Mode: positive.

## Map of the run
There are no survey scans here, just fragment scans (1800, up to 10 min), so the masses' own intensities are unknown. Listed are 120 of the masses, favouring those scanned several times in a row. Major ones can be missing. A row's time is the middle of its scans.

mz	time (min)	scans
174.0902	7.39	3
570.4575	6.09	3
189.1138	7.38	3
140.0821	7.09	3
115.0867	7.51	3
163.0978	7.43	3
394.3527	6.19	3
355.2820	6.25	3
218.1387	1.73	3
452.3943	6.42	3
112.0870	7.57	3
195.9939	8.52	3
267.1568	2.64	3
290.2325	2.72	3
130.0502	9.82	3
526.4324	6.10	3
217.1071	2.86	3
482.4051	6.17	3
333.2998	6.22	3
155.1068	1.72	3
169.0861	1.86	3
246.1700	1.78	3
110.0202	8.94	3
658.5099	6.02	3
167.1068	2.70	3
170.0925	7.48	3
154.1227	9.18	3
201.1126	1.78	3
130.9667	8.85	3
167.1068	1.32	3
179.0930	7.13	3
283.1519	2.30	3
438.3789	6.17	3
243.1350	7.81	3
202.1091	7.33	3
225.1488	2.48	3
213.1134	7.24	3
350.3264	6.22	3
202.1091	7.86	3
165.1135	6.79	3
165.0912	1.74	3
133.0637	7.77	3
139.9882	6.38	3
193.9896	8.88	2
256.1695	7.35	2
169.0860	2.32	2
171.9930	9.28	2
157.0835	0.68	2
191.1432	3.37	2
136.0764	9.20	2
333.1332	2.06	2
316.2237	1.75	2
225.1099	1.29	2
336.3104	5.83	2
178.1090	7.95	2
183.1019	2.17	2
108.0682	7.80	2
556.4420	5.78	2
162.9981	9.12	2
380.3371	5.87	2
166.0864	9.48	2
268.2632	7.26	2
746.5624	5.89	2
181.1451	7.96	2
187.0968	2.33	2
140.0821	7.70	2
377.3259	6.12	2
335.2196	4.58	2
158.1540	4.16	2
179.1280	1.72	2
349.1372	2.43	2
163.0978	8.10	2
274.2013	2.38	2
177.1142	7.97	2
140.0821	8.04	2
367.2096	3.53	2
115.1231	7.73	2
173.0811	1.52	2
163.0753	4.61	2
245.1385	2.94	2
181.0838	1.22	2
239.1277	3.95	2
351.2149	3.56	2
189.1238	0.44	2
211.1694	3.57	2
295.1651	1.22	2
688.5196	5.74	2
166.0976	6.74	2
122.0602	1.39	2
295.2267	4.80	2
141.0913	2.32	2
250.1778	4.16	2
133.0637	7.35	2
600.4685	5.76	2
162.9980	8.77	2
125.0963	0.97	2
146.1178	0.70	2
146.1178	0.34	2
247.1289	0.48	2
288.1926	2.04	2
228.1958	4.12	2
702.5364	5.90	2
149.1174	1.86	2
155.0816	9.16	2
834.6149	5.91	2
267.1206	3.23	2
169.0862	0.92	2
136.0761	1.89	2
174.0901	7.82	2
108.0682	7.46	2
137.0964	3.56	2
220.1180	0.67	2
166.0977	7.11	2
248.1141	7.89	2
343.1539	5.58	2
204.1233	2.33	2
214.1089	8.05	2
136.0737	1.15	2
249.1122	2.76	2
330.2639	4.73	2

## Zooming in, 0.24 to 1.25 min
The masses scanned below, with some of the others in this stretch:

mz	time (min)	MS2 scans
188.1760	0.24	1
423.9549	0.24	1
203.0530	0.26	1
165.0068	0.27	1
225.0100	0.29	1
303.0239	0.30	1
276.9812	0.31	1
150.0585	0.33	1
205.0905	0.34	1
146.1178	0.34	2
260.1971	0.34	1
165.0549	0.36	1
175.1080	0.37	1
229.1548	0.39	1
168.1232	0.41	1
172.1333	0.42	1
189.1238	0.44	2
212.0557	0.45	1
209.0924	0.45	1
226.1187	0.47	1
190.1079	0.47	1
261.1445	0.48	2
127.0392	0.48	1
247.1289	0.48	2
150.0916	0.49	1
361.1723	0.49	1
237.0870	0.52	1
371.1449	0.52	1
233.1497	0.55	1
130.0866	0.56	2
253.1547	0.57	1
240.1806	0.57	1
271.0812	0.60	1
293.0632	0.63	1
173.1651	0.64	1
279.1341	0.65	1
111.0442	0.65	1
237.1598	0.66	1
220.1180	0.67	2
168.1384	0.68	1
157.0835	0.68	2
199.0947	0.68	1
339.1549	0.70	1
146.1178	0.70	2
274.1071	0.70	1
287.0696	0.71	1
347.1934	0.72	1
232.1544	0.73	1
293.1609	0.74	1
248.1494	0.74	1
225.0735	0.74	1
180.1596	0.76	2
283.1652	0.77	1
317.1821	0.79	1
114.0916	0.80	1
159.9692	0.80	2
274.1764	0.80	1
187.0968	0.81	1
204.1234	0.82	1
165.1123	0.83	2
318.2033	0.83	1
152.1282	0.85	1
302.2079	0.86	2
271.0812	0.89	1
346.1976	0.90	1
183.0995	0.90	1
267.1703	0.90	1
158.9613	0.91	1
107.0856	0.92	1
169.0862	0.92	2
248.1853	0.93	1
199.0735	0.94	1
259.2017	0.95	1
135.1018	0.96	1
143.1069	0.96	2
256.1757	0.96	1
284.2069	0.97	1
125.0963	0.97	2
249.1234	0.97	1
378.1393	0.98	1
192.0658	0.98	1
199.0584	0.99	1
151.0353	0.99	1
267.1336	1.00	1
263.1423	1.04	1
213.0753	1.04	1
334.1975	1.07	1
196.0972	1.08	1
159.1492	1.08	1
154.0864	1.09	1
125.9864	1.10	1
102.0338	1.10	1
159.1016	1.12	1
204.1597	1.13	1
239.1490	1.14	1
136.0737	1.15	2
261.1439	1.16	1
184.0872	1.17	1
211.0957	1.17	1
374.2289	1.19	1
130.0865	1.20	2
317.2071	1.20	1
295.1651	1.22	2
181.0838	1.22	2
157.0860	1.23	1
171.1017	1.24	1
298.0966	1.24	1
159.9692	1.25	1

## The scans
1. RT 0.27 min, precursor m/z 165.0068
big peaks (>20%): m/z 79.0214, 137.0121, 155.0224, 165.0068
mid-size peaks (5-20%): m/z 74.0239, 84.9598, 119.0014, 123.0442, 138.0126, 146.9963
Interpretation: Composition C5H6KN2O2+; not identified further. May be an in-source fragment. Confidence 0.98.
Assigned peaks: 165.0068 C5H6KN2O2+ precursor; 146.9963 C5H4KN2O+ loss of H2O; 137.0121 C4H6KN2O+ loss of CO; 119.0014 C4H4KN2+ loss of CH2O2; 74.0239 C2H4NO2+ loss of C3H2KN

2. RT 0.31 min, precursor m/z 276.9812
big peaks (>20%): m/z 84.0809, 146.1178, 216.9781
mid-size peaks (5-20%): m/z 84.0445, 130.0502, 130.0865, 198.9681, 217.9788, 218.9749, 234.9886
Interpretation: Not annotated.

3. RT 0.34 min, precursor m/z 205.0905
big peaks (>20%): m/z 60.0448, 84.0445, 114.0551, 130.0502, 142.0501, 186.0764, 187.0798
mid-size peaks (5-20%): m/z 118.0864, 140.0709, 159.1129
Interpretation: Ion C8H14NO5+, likely [M+H]+ of C8H13NO5; structure open. What was isolated is the M+1 isotope of that ion. Confidence 0.78.

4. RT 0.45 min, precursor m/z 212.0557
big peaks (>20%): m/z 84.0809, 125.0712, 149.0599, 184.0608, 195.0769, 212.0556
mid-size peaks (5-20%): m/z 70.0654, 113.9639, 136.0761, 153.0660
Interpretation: Neutral losses: CO to 184.0608. Low-mass fragments fit 136.0761 C8H10NO+, 70.0654 C4H8N+.

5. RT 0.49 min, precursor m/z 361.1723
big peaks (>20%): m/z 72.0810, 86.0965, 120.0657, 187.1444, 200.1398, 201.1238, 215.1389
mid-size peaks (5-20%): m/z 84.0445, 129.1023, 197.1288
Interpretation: Ion C14H25N4O7+, likely [M+H]+ of C14H24N4O7; structure open. Confidence 0.94.
Assigned peaks: 215.1389 C10H19N2O3+ loss of C4H6N2O4; 201.1238 C9H17N2O3+ loss of C5H8N2O4; 200.1398 C9H18N3O2+ loss of C5H7NO5; 197.1288 C10H17N2O2+ loss of C4H8N2O5; 187.1444 C9H19N2O2+ loss of C5H6N2O5; 129.1023 C6H13N2O+; 120.0657 C4H10NO3+; 86.0965 C5H12N+; 84.0445 C4H6NO+; 72.0810 C4H10N+

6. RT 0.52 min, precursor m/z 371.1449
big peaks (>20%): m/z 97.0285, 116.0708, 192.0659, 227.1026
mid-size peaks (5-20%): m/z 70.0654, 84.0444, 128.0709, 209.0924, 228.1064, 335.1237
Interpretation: Composition C16H23N2O8+; not identified further. Confidence 1.00.
Assigned peaks: 335.1237 C16H19N2O6+ loss of 2 H2O; 227.1026 C10H15N2O4+ loss of C6H8O4; 209.0924 C10H13N2O3+ loss of C6H10O5; 192.0659 C10H10NO3+ loss of C6H13NO5; 128.0709 C6H10NO2+; 116.0708 C5H10NO2+; 97.0285 C5H5O2+; 84.0444 C4H6NO+; 70.0654 C4H8N+

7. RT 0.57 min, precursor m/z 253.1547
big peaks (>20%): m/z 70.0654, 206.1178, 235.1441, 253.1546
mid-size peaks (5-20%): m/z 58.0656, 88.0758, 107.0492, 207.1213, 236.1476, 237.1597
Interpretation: Ion C13H21N2O3+, likely [M+H]+ of C13H20N2O3; structure open. Confidence 0.85.
Assigned peaks: 253.1546 C13H21N2O3+ precursor; 235.1441 C13H19N2O2+ loss of H2O; 206.1178 C12H16NO2+ loss of CH5NO; 107.0492 C7H7O+ loss of C6H14N2O2; 88.0758 C4H10NO+ loss of C9H11NO2; 70.0654 C4H8N+ loss of C9H13NO3; 58.0656 C3H8N+ loss of C10H13NO3
Candidates for C13H20N2O3 [M+H]+, with the chance of each: NCCC(O)CNC(=O)CCc1ccc(O)cc1 (in silico) (16%); 3-ethyl-6-[(4-hydroxyphenyl)methyl]piperazine-2,5-diol, CCC1NC(O)C(Cc2ccc(O)cc2)NC1O (6%); not listed (78%)

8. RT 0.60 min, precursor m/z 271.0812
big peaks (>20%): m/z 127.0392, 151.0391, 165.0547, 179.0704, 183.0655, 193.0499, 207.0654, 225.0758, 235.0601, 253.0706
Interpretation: C12H15O7+ fits the precursor's mass; [M+H]+ of C12H14O7. Structure not assigned.
Assigned peaks: 253.0706 C12H13O6+ loss of H2O; 235.0601 C12H11O5+ loss of 2 H2O; 225.0758 C11H13O5+ loss of CH2O2; 207.0654 C11H11O4+ loss of CH2O2 + H2O; 193.0499 C10H9O4+ loss of C2H6O3; 183.0655 C9H11O4+ loss of C3H4O3; 179.0704 C10H11O3+ loss of C2H4O4; 165.0547 C9H9O3+ loss of C3H6O4; 151.0391 C8H7O3+ loss of C4H8O4; 127.0392 C6H7O3+ loss of C6H8O4

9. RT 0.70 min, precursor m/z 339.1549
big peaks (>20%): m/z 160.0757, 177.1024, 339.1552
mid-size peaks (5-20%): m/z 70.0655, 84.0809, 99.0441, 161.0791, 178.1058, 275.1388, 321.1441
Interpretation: Ion C16H23N2O6+, likely [M+H]+ of C16H22N2O6; structure open. Confidence 0.96.
Assigned peaks: 339.1552 C16H23N2O6+ precursor; 321.1441 C16H21N2O5+ loss of H2O; 275.1388 C15H19N2O3+ loss of CH2O2 + H2O; 177.1024 C10H13N2O+ loss of C6H10O5; 160.0757 C10H10NO+ loss of C6H13NO5; 99.0441 C5H7O2+; 84.0809 C5H10N+; 70.0655 C4H8N+

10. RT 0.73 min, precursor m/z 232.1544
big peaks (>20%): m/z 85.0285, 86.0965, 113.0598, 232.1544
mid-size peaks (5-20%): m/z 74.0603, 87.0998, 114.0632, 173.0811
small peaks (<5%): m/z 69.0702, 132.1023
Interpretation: Level 3: CAR 4:0 | C11H21NO4 | [M+H]+.
Assigned peaks: 232.1544 C11H22NO4+ precursor; 173.0811 C8H13O4+ loss of C3H9N; 113.0598 C6H9O2+ loss of C5H13NO2; 86.0965 C5H12N+ loss of C6H10O4; 85.0285 C4H5O2+ loss of C7H17NO2; 74.0603 C3H8NO+ loss of C8H14O3

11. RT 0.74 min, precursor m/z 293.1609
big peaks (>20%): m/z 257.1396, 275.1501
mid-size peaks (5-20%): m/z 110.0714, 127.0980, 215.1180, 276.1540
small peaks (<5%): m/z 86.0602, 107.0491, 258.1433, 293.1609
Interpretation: Ion C14H21N4O3+; neutral C14H20N4O3, RDBE 7; structure open.
Assigned peaks: 293.1609 C14H21N4O3+ precursor; 275.1501 C14H19N4O2+ loss of H2O; 257.1396 C14H17N4O+ loss of 2 H2O; 215.1180 C13H15N2O+ loss of CH6N2O2; 127.0980 C5H11N4+ loss of C9H10O3; 110.0714 C5H8N3+ loss of C9H13NO3

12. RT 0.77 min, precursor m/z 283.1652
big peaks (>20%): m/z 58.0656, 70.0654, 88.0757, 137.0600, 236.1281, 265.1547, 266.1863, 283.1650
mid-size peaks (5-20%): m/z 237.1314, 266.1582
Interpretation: Ion C14H23N2O4+, likely [M+H]+ of C14H22N2O4; structure open. Confidence 0.80.
Assigned peaks: 283.1650 C14H23N2O4+ precursor; 265.1547 C14H21N2O3+ loss of H2O; 236.1281 C13H18NO3+ loss of CH5NO; 137.0600 C8H9O2+ loss of C6H14N2O2; 88.0757 C4H10NO+ loss of C10H13NO3; 70.0654 C4H8N+; 58.0656 C3H8N+
Candidates for C14H22N2O4 [M+H]+, with the chance of each: COc1cc(CCC(=O)NCC(O)CCN)ccc1O (in silico) (17%); not listed (83%)

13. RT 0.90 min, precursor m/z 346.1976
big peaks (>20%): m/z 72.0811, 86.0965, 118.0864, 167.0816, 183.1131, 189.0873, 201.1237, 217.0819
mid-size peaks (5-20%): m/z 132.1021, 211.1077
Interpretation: [M+H]+ of C15H27N3O6; a weak lead is Glu-Val-Val, CC(C)C(NC(=O)C(NC(=O)C(N)CCC(=O)O)C(C)C)C(=O)O or something close to it. Confidence 0.59.
Assigned peaks: 217.0819 C8H13N2O5+ loss of C7H15NO; 211.1077 C10H15N2O3+ loss of C5H13NO3; 201.1237 C9H17N2O3+ loss of C6H11NO3; 189.0873 C7H13N2O4+ loss of C8H15NO2; 183.1131 C9H15N2O2+ loss of C6H13NO4; 167.0816 C8H11N2O2+ loss of C7H17NO4; 132.1021 C6H14NO2+; 118.0864 C5H12NO2+; 86.0965 C5H12N+; 72.0811 C4H10N+

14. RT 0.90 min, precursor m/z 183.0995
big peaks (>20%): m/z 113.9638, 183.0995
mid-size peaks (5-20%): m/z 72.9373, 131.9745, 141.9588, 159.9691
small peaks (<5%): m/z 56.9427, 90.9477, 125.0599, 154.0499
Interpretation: Likely inorganic or metal-containing ion. Confidence 0.80.

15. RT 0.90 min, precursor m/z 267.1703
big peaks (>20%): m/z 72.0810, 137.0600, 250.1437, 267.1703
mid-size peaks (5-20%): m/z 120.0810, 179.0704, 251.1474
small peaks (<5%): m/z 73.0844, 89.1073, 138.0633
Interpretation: Likely COc1cc(CCC(=O)NCCCCN)ccc1O (C14H22N2O3, [M+H]+). Confidence 0.76.
Assigned peaks: 267.1703 C14H23N2O3+ precursor; 250.1437 C14H20NO3+ loss of NH3; 179.0704 C10H11O3+ from *C(=O)CCc1ccc(O)c(OC)c1; 137.0600 C8H9O2+ from *Cc1ccc(O)c(OC)c1; 120.0810 C8H10N+ loss of C6H13NO3; 72.0810 C4H10N+ from *CCCCN
Candidates for C14H22N2O3 [M+H]+, with the chance of each: COc1cc(CCC(=O)NCCCCN)ccc1O (76%); not listed (24%)

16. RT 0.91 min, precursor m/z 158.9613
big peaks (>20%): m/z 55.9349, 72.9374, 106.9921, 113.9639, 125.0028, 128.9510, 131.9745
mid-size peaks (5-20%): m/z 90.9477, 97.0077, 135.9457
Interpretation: Likely salt cluster ion. Confidence 0.80.

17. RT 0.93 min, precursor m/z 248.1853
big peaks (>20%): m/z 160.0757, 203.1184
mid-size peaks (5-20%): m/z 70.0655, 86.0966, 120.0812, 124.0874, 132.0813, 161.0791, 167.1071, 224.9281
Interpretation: Best ion formula, uncertain: C12H26NO4+. This scan alone may not settle the call. Some main peaks are unassigned, so the spectrum may be mixed.

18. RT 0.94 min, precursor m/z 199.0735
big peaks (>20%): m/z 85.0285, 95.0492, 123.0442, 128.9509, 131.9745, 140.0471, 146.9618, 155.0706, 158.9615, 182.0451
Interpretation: Low-mass fragments fit 155.0706 C8H11O3+, 123.0442 C7H7O2+, 95.0492 C6H7O+, 85.0285 C4H5O2+.

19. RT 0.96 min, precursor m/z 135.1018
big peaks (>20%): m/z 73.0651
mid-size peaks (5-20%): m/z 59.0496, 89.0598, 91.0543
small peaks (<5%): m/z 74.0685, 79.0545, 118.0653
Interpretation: Likely 2-(2-Ethoxyethoxy)ethanol, CCOCCOCCO (C6H14O3, [M+H]+). Confidence 0.79.
Assigned peaks: 89.0598 C4H9O2+ loss of C2H6O; 73.0651 C4H9O+ from *CCOCC; 59.0496 C3H7O+ loss of C3H8O2
Candidates for C6H14O3 [M+H]+, with the chance of each: 2-(2-Ethoxyethoxy)ethanol, CCOCCOCCO (79%); not listed (21%)

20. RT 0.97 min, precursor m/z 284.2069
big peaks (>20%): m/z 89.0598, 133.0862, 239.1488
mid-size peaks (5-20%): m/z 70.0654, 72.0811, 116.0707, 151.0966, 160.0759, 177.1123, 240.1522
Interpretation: Tentatively 3,6,9,12,15-Pentaoxaheptadecan-1-ol, CCOCCOCCOCCOCCOCCO (C12H26O6, [M+NH4]+). Confidence 0.53.
Assigned peaks: 239.1488 C10H23O6+ loss of C2H7N; 151.0966 C6H15O4+ loss of C6H15NO2; 133.0862 C6H13O3+; 89.0598 C4H9O2+
Candidates for C12H26O6 [M+NH4]+, with the chance of each: 3,6,9,12,15-Pentaoxaheptadecan-1-ol, CCOCCOCCOCCOCCOCCO (53%); not listed (47%)

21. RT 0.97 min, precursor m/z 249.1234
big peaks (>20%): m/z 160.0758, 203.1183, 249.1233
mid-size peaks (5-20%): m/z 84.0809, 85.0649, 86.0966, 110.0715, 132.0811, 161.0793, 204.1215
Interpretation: Tentatively CC(NCCc1c[nH]c2ccc(O)cc12)C(=O)O (C13H16N2O3, [M+H]+). Confidence 0.59.
Assigned peaks: 249.1233 C13H17N2O3+ precursor; 203.1183 C12H15N2O+ loss of CH2O2; 160.0758 C10H10NO+ loss of C3H7NO2; 132.0811 C9H10N+ loss of C4H7NO3; 86.0966 C5H12N+ loss of C8H5NO3; 85.0649 C5H9O+ loss of C8H8N2O2; 84.0809 C5H10N+ loss of C8H7NO3
Candidates for C13H16N2O3 [M+H]+, with the chance of each: CC(NCCc1c[nH]c2ccc(O)cc12)C(=O)O (59%); CC(O)C(=O)NCCc1c[nH]c2ccc(O)cc12 (in silico) (5%); not listed (36%)

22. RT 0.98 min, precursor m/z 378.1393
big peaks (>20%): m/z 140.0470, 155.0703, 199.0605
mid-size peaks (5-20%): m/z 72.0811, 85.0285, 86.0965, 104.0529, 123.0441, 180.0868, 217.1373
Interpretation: Ion C15H24NO10+, likely [M+NH4]+ of C15H20O10; structure open. Confidence 0.95.
Assigned peaks: 199.0605 C9H11O5+ loss of C6H13NO5; 180.0868 C6H14NO5+ loss of C9H10O5; 155.0703 C8H11O3+; 140.0470 C7H8O3+•; 123.0441 C7H7O2+; 85.0285 C4H5O2+
Candidates for C15H20O10 [M+NH4]+, with the chance of each: Benzoic acid + 1O, 2MeO, O-Hex, COc1cc(C(=O)OC2OC(CO)C(O)C(O)C2O)cc(OC)c1O (16%); Glucosyringic acid, COc1cc(C(=O)O)cc(OC)c1OC1OC(CO)C(O)C(O)C1O (9%); not listed (75%)

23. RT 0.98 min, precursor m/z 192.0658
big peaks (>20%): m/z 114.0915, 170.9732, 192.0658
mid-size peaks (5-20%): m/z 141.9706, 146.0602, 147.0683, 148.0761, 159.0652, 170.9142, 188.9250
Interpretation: Composition C10H10NO3+; not identified further. This scan alone may not settle the call.

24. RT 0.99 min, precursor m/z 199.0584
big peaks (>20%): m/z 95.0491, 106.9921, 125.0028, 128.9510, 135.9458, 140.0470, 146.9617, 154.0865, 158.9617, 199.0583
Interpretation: Likely inorganic or metal-containing ion. This scan alone may not settle the call. Confidence 0.78.

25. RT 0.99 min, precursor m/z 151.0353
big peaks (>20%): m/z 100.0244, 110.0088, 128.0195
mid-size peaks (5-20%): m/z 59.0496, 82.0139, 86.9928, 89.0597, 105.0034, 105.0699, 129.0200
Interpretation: Probably not a sample metabolite as such: magnesium adduct ion, MgC5H7N2O2+. Confidence 0.79.

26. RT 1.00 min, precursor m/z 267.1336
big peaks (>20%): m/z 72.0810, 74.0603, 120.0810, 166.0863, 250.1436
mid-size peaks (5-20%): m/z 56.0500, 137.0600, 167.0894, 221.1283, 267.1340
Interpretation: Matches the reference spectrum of H-Thr-Phe-OH. Formula C13H18N2O4, ion [M+H]+, structure CC(O)C(N)C(=O)NC(Cc1ccccc1)C(=O)O.
Assigned peaks: 267.1340 C13H19N2O4+ precursor; 221.1283 C12H17N2O2+ loss of CH2O2; 166.0863 C9H12NO2+ from *NC(Cc1ccccc1)C(=O)O; 137.0600 C8H9O2+ loss of C5H10N2O2; 120.0810 C8H10N+ phenylalanine immonium; 74.0603 C3H8NO+ loss of C10H11NO3; 72.0810 C4H10N+ loss of C9H9NO4; 56.0500 C3H6N+

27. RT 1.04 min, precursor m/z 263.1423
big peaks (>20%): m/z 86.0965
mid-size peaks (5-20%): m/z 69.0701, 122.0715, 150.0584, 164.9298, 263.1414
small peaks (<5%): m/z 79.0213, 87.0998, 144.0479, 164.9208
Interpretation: [M+H]+ of C11H22N2O3S; probably Leu-met, CSCCC(NC(=O)C(N)CC(C)C)C(=O)O or a near isomer. Confidence 0.77.
Assigned peaks: 263.1414 C11H23N2O3S+ precursor; 150.0584 C5H12NO2S+ loss of C6H11NO; 144.0479 C6H10NOS+ loss of C5H13NO2; 86.0965 C5H12N+ loss of C6H11NO3S; 69.0701 C5H9+ loss of C6H14N2O3S
Candidates for C11H22N2O3S [M+H]+, with the chance of each: Leu-met, CSCCC(NC(=O)C(N)CC(C)C)C(=O)O (42%); H-Ile-Met-OH, CCC(C)C(N)C(=O)NC(CCSC)C(=O)O (8%); not listed (50%)

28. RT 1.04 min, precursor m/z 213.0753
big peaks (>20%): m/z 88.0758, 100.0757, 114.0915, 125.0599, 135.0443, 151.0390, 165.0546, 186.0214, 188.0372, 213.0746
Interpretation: Low-mass fragments fit 125.0599 C7H9O2+.

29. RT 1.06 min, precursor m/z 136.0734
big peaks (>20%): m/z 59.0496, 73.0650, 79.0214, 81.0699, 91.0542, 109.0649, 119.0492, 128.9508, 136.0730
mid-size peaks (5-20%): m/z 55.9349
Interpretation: Low-mass fragments fit 81.0699 C6H9+, 73.0650 C4H9O+, 59.0496 C3H7O+.

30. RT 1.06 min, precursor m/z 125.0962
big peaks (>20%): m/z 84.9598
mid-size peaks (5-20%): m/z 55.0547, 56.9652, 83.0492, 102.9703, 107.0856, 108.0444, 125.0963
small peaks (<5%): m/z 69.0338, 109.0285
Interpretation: Ion C8H13O+, likely [M+H]+ of C8H12O; structure open. Some main peaks are unassigned, so the spectrum may be mixed.

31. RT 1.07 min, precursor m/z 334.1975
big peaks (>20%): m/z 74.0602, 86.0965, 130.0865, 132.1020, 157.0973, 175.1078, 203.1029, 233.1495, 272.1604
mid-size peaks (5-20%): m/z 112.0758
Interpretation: [M+H]+ of C14H27N3O6; a weak lead is Thr-Thr-Leu, CC(C)CC(NC(=O)C(NC(=O)C(N)C(C)O)C(C)O)C(=O)O or something close to it. Confidence 0.51.
Assigned peaks: 272.1604 C12H22N3O4+ loss of C2H6O2; 233.1495 C10H21N2O4+ loss of C4H7NO2; 203.1029 C8H15N2O4+ loss of C6H13NO2; 175.1078 C7H15N2O3+ loss of C7H13NO3; 157.0973 C7H13N2O2+ loss of C7H15NO4; 132.1020 C6H14NO2+; 130.0865 C6H12NO2+; 112.0758 C6H10NO+; 86.0965 C5H12N+; 74.0602 C3H8NO+
Candidates for C14H27N3O6 [M+H]+, with the chance of each: Thr-Thr-Leu, CC(C)CC(NC(=O)C(NC(=O)C(N)C(C)O)C(C)O)C(=O)O (15%); Thr-Thr-Ile, CCC(C)C(NC(=O)C(NC(=O)C(N)C(C)O)C(C)O)C(=O)O (11%); not listed (74%)

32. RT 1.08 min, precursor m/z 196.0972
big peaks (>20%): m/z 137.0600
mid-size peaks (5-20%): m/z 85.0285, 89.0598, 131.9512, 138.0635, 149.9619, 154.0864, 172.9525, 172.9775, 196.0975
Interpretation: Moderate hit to N-Acetyldopamine, Oc1ccc(CCNC(C)=O)cc1O; C10H13NO3 as [M+H]+. The formula is firmer than the structure.
Assigned peaks: 196.0975 C10H14NO3+ precursor; 154.0864 C8H12NO2+ loss of C2H2O; 137.0600 C8H9O2+ loss of C2H5NO; 89.0598 C4H9O2+ loss of C6H5NO; 85.0285 C4H5O2+ loss of C6H9NO

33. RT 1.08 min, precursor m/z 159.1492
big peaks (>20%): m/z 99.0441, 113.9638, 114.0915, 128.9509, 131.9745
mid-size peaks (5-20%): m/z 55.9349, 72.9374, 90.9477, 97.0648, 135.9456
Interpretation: Ion C8H19N2O+, likely [M+H]+ of C8H18N2O; structure open. Some main peaks are unassigned, so the spectrum may be mixed.

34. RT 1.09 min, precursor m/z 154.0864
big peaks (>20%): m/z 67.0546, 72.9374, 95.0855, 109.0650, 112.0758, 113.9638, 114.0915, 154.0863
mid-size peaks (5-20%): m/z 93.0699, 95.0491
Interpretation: Best ion formula, uncertain: C8H12NO2+. May be an in-source fragment. Confidence 0.81.
Assigned peaks: 154.0863 C8H12NO2+ precursor; 112.0758 C6H10NO+ loss of C2H2O; 109.0650 C7H9O+ loss of CH3NO; 95.0855 C7H11+ loss of CHNO2; 95.0491 C6H7O+ loss of C2H5NO; 93.0699 C7H9+ loss of CH3NO2; 67.0546 C5H7+ loss of C3H5NO2

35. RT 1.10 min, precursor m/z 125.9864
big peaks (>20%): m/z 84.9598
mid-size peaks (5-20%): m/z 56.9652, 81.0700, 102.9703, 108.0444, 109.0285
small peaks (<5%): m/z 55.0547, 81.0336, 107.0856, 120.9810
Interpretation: Probably not a sample metabolite as such: calcium adduct ion, CaC3H4NO2+. Confidence 0.65.

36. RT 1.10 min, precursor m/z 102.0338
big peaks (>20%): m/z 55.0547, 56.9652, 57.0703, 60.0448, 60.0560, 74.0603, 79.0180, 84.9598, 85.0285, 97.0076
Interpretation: Unknown.

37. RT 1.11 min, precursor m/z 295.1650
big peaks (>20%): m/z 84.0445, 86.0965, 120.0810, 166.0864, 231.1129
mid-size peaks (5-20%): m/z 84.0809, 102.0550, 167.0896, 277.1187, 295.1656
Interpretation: [M+H]+ of C15H22N2O4; a weak lead is H-Leu-Tyr-OH, CC(C)CC(N)C(=O)NC(Cc1ccc(O)cc1)C(=O)O or something close to it. Confidence 0.54.
Assigned peaks: 295.1656 C15H23N2O4+ precursor; 231.1129 C13H15N2O2+; 166.0864 C9H12NO2+ loss of C6H11NO2; 120.0810 C8H10N+ loss of C7H13NO4; 102.0550 C4H8NO2+ loss of C11H15NO2; 86.0965 C5H12N+; 84.0809 C5H10N+; 84.0445 C4H6NO+

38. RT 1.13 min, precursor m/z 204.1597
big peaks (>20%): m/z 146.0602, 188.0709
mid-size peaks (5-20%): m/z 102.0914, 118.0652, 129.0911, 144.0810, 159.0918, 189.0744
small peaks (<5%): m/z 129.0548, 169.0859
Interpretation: Composition C10H22NO3+; not identified further. This scan alone may not settle the call. Some main peaks are unassigned, so the spectrum may be mixed.

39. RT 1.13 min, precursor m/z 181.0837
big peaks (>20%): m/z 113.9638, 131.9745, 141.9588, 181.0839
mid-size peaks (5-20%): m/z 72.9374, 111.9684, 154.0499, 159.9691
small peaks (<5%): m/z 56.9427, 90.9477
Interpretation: Composition C8H14NaO3+; not identified further. Another ion of the same compound would help confirm this. Some main peaks are unassigned, so the spectrum may be mixed.

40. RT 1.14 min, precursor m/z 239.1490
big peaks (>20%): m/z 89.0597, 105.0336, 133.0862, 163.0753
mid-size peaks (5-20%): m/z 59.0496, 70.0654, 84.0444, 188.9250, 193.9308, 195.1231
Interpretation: [M+H]+ of C10H22O6; a weak lead is pentaethylene glycol, OCCOCCOCCOCCOCCO or something close to it. This scan alone may not settle the call. Confidence 0.54.
Assigned peaks: 195.1231 C8H19O5+ loss of C2H4O; 133.0862 C6H13O3+ loss of C4H10O3; 105.0336 C7H5O+; 89.0597 C4H9O2+ loss of C6H14O4; 59.0496 C3H7O+ loss of C7H16O5
Candidates for C10H22O6 [M+H]+, with the chance of each: pentaethylene glycol, OCCOCCOCCOCCOCCO (46%); not listed (54%)

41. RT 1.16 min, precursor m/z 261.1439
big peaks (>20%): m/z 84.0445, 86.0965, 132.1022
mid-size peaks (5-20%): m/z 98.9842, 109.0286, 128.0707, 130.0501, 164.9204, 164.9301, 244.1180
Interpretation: [M+H]+ of C11H20N2O5; a weak lead is gamma-Glutamylleucine, CC(C)CC(NC(=O)CCC(N)C(=O)O)C(=O)O or something close to it. Confidence 0.55.
Assigned peaks: 244.1180 C11H18NO5+ loss of NH3; 132.1022 C6H14NO2+ loss of C5H7NO3; 130.0501 C5H8NO3+ loss of C6H13NO2; 128.0707 C6H10NO2+ loss of C5H11NO3; 109.0286 C6H5O2+; 86.0965 C5H12N+ loss of C6H9NO5; 84.0445 C4H6NO+ loss of C7H15NO4

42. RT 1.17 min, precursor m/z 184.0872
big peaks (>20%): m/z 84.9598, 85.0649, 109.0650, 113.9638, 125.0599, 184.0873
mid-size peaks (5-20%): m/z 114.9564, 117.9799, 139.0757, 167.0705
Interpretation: Low-mass fragments fit 109.0650 C7H9O+.

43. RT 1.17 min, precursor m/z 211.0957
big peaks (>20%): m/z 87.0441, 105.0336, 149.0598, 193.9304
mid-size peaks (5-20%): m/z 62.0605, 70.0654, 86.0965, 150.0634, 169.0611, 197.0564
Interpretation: Low-mass fragments fit 169.0611 C7H9N2O3+, 87.0441 C4H7O2+, 70.0654 C4H8N+, 62.0605 C2H8NO+.

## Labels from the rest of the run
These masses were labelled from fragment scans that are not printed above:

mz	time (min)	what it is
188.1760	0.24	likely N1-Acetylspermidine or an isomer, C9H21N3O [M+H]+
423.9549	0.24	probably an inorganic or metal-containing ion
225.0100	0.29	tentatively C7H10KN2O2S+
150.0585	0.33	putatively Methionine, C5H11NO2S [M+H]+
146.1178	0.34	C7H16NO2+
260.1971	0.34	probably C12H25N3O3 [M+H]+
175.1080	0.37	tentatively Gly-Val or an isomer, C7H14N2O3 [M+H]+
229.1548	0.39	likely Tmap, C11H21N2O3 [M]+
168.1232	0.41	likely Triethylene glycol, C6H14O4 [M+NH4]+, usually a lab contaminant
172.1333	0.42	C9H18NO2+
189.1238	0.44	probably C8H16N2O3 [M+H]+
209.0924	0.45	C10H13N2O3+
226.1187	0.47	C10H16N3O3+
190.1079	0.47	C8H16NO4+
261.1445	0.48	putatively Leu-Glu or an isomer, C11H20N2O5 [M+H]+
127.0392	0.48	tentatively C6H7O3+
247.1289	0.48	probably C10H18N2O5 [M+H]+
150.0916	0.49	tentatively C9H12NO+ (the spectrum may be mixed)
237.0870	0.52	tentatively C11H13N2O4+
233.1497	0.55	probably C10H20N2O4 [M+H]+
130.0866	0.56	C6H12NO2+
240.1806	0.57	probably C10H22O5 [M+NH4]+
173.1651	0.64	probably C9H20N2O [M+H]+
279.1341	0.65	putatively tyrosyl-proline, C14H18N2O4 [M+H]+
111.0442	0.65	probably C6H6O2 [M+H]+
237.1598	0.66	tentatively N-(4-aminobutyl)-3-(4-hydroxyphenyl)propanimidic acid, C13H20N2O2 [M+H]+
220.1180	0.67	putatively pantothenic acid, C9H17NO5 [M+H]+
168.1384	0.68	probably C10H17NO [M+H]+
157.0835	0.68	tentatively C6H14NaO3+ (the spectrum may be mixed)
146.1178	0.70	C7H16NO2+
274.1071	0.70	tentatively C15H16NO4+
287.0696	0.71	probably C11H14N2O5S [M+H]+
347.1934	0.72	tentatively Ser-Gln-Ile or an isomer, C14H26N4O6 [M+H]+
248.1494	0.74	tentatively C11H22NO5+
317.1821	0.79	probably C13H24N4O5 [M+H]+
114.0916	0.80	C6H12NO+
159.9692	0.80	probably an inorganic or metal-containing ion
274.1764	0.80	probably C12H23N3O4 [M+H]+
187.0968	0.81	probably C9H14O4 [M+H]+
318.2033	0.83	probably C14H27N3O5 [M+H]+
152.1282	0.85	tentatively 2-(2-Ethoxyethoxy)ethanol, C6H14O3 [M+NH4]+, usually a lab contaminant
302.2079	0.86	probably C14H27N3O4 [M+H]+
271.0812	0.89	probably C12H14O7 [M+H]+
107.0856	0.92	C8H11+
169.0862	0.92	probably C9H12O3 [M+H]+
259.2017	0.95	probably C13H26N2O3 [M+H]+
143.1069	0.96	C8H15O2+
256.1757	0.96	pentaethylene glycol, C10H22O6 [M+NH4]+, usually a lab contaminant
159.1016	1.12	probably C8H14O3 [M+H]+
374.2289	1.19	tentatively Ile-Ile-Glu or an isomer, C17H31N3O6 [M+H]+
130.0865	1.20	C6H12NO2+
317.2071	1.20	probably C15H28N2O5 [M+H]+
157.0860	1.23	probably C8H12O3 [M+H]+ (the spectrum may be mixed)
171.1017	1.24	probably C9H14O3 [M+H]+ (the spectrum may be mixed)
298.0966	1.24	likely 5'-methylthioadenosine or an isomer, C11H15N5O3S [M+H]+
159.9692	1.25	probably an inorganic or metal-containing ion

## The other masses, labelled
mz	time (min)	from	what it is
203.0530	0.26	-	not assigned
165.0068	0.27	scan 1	probably C5H6KN2O2+
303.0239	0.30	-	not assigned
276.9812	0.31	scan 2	not assigned
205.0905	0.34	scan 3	perhaps an isotope peak of C8H14NO5+
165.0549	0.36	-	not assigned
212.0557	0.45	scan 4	not assigned
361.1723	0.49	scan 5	probably C14H24N4O7 [M+H]+
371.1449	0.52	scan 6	C16H23N2O8+
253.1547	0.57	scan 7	probably C13H20N2O3 [M+H]+
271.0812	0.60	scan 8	probably C12H14O7 [M+H]+
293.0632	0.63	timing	probably [M+Na]+ of the molecule that gives 271.0812 (C12H14O7)
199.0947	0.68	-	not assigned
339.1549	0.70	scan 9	probably C16H22N2O6 [M+H]+
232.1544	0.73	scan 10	CAR 4:0, C11H21NO4 [M+H]+
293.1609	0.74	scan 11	C14H21N4O3+
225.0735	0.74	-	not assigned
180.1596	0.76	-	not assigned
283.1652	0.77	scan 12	probably C14H22N2O4 [M+H]+
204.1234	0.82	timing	probably [M+NH4]+ of the molecule that gives 187.0968 (C9H14O4)
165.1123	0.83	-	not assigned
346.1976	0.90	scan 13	tentatively Glu-Val-Val or an isomer, C15H27N3O6 [M+H]+
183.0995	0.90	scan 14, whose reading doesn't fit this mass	not assigned
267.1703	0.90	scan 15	likely COc1cc(CCC(=O)NCCCCN)ccc1O, C14H22N2O3 [M+H]+
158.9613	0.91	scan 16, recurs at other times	probably a salt cluster ion (perhaps background, or a peak's tail)
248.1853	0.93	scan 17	tentatively C12H26NO4+ (the spectrum may be mixed)
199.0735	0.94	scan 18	not assigned
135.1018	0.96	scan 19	likely 2-(2-Ethoxyethoxy)ethanol, C6H14O3 [M+H]+, usually a lab contaminant
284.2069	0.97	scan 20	tentatively 3,6,9,12,15-Pentaoxaheptadecan-1-ol, C12H26O6 [M+NH4]+, usually a lab contaminant
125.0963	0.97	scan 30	probably C8H12O [M+H]+ (the spectrum may be mixed)
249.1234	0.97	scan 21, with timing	tentatively CC(NCCc1c[nH]c2ccc(O)cc12)C(=O)O, C13H16N2O3 [M+H]+, though it may just be [M+H-H2O]+ of the molecule that gives 267.1336 (putatively H-Thr-Phe-OH)
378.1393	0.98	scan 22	probably C15H20O10 [M+NH4]+
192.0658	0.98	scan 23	probably C10H10NO3+
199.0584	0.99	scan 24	probably an inorganic or metal-containing ion
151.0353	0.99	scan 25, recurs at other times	probably a magnesium adduct ion (perhaps background, or a peak's tail)
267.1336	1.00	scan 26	putatively H-Thr-Phe-OH, C13H18N2O4 [M+H]+
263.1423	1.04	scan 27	likely Leu-met or an isomer, C11H22N2O3S [M+H]+
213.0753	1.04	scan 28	not assigned
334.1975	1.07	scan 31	tentatively Thr-Thr-Leu or an isomer, C14H27N3O6 [M+H]+
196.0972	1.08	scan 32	tentatively N-Acetyldopamine or an isomer, C10H13NO3 [M+H]+
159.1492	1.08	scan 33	probably C8H18N2O [M+H]+ (the spectrum may be mixed)
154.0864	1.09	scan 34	tentatively C8H12NO2+
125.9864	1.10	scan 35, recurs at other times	probably a calcium adduct ion (perhaps background, or a peak's tail)
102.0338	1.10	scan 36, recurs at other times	not assigned (perhaps background, or a peak's tail)
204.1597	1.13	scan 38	probably C10H22NO3+ (the spectrum may be mixed)
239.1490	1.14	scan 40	tentatively pentaethylene glycol or an isomer, C10H22O6 [M+H]+, usually a lab contaminant
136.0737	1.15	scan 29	not assigned
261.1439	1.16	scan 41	tentatively gamma-Glutamylleucine or an isomer, C11H20N2O5 [M+H]+
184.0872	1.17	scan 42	not assigned
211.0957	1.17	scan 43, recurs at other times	not assigned (perhaps background, or a peak's tail)
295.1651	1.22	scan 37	tentatively H-Leu-Tyr-OH or an isomer, C15H22N2O4 [M+H]+
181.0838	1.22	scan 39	probably C8H14NaO3+ (the spectrum may be mixed)

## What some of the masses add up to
- At 0.60 min, 2 masses probably come from one molecule, C12H14O7: 271.0812 [M+H]+ and 293.0632 [M+Na]+.
- At 0.81 min, 2 masses probably come from one molecule, C9H14O4: 187.0968 [M+H]+ and 204.1234 [M+NH4]+.